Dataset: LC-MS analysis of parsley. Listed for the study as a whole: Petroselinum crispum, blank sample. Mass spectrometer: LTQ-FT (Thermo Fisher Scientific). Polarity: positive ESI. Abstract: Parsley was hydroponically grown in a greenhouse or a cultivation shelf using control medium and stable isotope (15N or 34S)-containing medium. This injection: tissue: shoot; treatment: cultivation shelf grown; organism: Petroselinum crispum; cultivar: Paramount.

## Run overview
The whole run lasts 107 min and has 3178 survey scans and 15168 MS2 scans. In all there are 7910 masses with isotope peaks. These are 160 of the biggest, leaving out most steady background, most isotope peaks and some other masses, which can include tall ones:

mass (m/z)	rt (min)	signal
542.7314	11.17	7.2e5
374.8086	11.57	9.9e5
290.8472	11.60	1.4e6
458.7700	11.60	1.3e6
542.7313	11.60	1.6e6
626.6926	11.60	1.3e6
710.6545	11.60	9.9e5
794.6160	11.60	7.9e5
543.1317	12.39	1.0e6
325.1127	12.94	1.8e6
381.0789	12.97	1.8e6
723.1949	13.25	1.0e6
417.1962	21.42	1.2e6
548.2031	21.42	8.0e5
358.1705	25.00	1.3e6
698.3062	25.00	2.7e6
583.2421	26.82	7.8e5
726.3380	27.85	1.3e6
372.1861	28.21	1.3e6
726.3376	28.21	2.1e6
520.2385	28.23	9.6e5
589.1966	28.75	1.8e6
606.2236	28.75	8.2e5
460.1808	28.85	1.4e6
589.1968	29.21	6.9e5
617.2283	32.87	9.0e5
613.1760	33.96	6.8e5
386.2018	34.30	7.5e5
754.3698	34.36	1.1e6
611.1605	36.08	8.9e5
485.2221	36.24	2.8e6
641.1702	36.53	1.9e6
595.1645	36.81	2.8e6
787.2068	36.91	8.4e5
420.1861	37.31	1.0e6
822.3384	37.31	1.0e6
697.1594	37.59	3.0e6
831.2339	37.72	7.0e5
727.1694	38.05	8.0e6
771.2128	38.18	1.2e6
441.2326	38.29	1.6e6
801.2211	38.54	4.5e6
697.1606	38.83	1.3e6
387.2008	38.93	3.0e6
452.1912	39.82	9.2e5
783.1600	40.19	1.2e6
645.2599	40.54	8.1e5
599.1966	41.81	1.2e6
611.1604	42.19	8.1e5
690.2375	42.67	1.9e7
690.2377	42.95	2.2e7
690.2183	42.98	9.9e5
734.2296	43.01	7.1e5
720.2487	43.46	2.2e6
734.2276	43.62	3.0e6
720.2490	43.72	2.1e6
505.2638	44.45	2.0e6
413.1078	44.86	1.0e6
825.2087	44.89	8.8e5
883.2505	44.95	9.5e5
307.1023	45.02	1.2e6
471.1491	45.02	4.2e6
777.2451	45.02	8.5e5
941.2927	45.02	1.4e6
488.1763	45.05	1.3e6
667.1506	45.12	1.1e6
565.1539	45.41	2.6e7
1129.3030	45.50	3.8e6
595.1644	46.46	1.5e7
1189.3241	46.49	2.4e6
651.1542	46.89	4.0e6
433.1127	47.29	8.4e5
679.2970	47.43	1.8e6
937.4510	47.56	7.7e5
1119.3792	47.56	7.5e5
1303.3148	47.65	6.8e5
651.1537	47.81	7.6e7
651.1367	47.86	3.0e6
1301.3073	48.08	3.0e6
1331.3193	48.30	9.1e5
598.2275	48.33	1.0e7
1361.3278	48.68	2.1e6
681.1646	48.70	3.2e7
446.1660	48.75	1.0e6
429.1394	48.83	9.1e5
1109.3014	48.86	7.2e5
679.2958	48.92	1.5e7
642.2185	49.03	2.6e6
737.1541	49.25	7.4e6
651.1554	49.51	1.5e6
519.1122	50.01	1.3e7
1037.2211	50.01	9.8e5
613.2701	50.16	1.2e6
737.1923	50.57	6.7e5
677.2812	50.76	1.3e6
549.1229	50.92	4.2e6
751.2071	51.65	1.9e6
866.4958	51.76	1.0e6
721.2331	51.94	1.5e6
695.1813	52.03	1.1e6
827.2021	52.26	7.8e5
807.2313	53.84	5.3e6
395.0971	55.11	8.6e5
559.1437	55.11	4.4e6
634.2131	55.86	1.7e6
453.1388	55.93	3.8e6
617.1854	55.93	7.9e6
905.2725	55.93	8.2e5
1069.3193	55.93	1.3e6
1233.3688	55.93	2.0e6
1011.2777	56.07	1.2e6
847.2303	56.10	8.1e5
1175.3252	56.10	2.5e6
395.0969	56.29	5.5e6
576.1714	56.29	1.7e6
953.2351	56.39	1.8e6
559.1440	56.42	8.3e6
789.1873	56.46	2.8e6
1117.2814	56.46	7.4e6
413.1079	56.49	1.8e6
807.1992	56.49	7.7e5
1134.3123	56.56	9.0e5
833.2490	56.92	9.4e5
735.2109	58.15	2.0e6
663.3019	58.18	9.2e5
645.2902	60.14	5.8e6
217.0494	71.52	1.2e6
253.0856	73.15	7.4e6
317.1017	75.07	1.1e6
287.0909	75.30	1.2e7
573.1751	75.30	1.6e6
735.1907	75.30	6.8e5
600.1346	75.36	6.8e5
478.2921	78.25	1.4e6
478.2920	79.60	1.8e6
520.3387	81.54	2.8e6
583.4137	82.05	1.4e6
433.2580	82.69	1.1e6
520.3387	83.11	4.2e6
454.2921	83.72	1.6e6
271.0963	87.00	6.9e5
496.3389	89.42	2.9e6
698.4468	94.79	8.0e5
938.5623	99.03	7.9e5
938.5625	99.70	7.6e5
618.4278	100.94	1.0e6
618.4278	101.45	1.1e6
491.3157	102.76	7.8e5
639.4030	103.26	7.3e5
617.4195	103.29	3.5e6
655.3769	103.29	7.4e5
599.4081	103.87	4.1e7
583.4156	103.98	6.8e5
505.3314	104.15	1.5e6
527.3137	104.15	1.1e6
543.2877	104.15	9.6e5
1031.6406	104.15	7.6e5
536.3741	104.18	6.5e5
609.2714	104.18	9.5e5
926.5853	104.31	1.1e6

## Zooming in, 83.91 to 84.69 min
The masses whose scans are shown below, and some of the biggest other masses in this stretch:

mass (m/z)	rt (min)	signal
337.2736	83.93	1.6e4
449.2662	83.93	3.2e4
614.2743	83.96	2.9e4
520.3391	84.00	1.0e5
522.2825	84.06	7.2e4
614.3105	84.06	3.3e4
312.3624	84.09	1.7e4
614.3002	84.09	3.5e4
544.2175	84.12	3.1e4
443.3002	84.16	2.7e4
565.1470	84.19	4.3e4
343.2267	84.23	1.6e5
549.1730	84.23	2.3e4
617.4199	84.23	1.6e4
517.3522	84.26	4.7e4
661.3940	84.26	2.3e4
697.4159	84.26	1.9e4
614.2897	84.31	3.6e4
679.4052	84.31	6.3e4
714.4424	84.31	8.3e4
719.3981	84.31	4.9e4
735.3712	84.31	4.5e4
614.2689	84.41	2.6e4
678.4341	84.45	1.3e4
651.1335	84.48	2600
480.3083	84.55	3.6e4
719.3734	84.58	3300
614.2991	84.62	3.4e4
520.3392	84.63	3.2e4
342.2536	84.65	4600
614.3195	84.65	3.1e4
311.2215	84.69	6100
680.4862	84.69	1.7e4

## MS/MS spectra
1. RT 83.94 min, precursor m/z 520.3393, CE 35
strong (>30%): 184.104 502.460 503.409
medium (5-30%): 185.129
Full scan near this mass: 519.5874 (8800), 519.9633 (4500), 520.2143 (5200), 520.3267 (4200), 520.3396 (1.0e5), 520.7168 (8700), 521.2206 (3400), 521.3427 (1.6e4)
Best ion formula, uncertain: C26H51NO7P+. This scan alone may not settle the call. Some main peaks are unassigned, so the spectrum may be mixed.

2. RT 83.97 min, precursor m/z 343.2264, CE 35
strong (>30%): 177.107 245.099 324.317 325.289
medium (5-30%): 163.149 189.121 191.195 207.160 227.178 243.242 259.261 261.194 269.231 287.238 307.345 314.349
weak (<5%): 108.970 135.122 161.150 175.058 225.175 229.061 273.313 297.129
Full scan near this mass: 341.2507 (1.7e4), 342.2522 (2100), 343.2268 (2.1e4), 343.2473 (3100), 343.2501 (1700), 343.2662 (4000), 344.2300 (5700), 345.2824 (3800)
Best ion formula, uncertain: C22H31O3+. This scan alone may not settle the call. Some main peaks are unassigned, so the spectrum may be mixed.

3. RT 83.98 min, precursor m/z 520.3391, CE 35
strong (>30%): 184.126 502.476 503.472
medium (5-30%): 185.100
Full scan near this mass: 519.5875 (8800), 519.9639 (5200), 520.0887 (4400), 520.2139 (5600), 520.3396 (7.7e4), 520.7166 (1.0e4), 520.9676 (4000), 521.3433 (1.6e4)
Best ion formula, uncertain: C26H51NO7P+. Some main peaks are unassigned, so the spectrum may be mixed.

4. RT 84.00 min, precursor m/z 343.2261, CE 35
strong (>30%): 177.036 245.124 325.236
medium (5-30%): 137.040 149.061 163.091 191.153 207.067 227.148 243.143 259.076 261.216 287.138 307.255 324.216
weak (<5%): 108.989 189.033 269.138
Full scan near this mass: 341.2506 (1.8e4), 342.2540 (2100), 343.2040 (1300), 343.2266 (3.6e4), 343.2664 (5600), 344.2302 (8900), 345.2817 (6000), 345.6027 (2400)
Best ion formula, uncertain: C22H31O3+. This scan alone may not settle the call. Some main peaks are unassigned, so the spectrum may be mixed.

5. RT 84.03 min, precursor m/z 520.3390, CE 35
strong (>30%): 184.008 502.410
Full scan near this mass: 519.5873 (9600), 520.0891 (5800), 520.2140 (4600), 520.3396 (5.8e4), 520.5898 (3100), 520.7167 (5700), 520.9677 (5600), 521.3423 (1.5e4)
Best ion formula, uncertain: C26H51NO7P+. This scan alone may not settle the call. Some main peaks are unassigned, so the spectrum may be mixed.

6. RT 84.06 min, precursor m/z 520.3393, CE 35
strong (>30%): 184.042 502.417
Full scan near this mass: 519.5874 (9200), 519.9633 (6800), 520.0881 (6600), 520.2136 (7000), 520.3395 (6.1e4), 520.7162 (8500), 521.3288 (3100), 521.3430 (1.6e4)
Best ion formula, uncertain: C26H51NO7P+. This scan alone may not settle the call. Some main peaks are unassigned, so the spectrum may be mixed.

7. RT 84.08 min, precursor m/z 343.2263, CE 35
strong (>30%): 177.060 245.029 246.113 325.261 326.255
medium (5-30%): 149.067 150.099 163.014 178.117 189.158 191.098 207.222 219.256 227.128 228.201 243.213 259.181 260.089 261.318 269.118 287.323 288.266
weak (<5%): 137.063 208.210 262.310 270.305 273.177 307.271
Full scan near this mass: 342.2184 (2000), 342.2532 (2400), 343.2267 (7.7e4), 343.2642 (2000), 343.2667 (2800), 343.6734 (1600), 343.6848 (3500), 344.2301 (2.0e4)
Best ion formula, uncertain: C22H31O3+. This scan alone may not settle the call. Some main peaks are unassigned, so the spectrum may be mixed.

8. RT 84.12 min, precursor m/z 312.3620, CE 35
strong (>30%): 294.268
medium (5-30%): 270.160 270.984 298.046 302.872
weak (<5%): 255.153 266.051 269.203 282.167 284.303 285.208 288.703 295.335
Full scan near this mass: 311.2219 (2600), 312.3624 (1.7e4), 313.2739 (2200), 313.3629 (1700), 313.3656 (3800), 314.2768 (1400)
Best ion formula, uncertain: C21H46N+. Some main peaks are unassigned, so the spectrum may be mixed.

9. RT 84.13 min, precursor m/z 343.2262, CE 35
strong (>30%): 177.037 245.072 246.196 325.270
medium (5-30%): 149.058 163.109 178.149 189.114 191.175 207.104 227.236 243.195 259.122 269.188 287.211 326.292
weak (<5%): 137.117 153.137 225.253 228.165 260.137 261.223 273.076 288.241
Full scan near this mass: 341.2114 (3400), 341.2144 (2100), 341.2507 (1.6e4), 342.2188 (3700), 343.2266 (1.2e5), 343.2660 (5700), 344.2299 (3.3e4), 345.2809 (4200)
Best ion formula, uncertain: C22H31O3+. This scan alone may not settle the call. Some main peaks are unassigned, so the spectrum may be mixed.

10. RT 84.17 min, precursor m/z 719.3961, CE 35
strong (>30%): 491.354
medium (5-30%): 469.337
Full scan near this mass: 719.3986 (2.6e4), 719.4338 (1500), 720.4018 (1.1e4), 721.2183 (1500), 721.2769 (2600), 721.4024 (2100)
Formula candidates: C34H59N2O14+ 0.09. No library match.

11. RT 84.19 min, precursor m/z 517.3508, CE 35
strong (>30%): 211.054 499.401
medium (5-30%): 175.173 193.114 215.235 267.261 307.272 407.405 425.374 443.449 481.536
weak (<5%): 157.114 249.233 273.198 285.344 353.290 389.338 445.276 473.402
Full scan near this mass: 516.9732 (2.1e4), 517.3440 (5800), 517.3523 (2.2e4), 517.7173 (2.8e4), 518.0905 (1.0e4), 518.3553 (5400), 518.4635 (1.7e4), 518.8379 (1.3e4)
Best ion formula, uncertain: C31H49O6+. This scan alone may not settle the call. Some main peaks are unassigned, so the spectrum may be mixed. The spectrum may be mixed.

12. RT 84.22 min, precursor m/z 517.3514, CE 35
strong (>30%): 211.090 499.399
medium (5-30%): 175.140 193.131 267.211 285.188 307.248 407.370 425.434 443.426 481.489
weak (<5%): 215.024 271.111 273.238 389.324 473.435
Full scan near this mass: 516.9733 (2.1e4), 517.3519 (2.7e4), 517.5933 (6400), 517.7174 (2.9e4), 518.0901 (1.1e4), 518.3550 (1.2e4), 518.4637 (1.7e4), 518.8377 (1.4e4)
Best ion formula, uncertain: C31H49O6+. This scan alone may not settle the call. Some main peaks are unassigned, so the spectrum may be mixed. The spectrum may be mixed.

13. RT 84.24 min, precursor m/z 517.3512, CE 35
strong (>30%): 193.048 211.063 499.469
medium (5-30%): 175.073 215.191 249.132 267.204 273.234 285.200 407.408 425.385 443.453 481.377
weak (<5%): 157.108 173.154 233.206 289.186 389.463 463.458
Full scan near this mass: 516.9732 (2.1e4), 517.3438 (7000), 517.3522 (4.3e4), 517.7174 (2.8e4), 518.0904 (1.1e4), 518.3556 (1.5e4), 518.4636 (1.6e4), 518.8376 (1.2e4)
Best ion formula, uncertain: C31H49O6+. This scan alone may not settle the call. Some main peaks are unassigned, so the spectrum may be mixed. The spectrum may be mixed.

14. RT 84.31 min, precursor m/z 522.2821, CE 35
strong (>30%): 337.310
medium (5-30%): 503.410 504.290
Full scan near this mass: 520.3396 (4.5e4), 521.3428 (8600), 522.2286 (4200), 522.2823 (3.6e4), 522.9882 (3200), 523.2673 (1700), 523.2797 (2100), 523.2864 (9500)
Formula candidates: C24H45NO9P+ 0.30. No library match.

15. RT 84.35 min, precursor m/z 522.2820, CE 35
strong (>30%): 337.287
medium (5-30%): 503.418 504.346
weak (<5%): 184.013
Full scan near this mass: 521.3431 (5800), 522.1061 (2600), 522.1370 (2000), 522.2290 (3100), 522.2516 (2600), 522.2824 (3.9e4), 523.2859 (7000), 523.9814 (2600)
Formula candidates: C24H45NO9P+ 0.35. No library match.

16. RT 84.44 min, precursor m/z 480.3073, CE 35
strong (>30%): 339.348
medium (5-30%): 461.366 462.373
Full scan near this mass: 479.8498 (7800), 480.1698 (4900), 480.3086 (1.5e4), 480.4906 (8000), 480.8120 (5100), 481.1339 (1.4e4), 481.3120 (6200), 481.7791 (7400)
Best ion formula, uncertain: C23H47NO7P+. This scan alone may not settle the call. The spectrum may be mixed.

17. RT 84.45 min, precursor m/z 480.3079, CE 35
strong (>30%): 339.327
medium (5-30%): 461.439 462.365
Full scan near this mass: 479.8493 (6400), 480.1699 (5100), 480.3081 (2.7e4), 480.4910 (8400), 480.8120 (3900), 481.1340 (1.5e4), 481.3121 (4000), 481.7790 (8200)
Best ion formula, uncertain: C23H47NO7P+. This scan alone may not settle the call. (p = 0.70) The spectrum may be mixed.
Annotated peaks: m/z 339.327 C22H43O2+

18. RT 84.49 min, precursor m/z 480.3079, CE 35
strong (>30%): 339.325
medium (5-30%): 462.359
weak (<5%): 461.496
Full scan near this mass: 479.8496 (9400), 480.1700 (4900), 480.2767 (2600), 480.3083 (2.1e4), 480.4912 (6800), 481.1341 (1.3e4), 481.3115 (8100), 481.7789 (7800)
Best ion formula, uncertain: C23H47NO7P+. (p = 0.64) Likely class: Glycerophospholipids. The spectrum may be mixed.
Annotated peaks: m/z 339.325 C22H43O2+

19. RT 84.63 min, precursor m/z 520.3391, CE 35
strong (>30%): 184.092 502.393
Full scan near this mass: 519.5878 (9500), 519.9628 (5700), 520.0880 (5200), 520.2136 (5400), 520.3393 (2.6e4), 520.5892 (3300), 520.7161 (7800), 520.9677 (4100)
Best ion formula, uncertain: C26H51NO7P+. This scan alone may not settle the call. Some main peaks are unassigned, so the spectrum may be mixed. The spectrum may be mixed.

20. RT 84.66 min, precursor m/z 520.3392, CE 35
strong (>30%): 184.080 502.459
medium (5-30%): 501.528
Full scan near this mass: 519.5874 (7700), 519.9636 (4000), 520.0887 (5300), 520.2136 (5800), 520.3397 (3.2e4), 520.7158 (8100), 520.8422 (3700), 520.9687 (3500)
Best ion formula, uncertain: C26H51NO7P+. This scan alone may not settle the call. Some main peaks are unassigned, so the spectrum may be mixed. The spectrum may be mixed.

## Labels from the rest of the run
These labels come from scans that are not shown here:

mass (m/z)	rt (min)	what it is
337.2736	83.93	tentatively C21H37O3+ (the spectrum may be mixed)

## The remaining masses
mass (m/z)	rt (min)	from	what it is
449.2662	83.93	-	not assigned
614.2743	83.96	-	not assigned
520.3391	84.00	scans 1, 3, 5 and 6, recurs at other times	tentatively C26H51NO7P+ (the spectrum may be mixed) (perhaps background, or a peak's tail)
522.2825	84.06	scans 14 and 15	not assigned
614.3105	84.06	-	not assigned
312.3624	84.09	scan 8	tentatively C21H46N+ (the spectrum may be mixed)
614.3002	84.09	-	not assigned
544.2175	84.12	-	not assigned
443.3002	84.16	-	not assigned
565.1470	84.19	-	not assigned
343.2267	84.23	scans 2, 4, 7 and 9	tentatively C22H31O3+ (the spectrum may be mixed)
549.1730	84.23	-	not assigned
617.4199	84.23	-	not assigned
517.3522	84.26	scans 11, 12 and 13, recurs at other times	tentatively C31H49O6+ (the spectrum may be mixed) (perhaps background, or a peak's tail)
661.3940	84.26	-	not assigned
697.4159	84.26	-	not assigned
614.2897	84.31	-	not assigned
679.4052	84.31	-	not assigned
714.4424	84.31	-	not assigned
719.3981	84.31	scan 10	not assigned
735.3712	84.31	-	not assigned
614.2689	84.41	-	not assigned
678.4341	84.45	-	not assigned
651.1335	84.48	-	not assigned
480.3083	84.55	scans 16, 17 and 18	tentatively C23H47NO7P+ (the spectrum may be mixed)
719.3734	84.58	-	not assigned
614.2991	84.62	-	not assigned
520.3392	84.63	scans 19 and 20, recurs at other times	tentatively C26H51NO7P+ (the spectrum may be mixed) (perhaps background, or a peak's tail)
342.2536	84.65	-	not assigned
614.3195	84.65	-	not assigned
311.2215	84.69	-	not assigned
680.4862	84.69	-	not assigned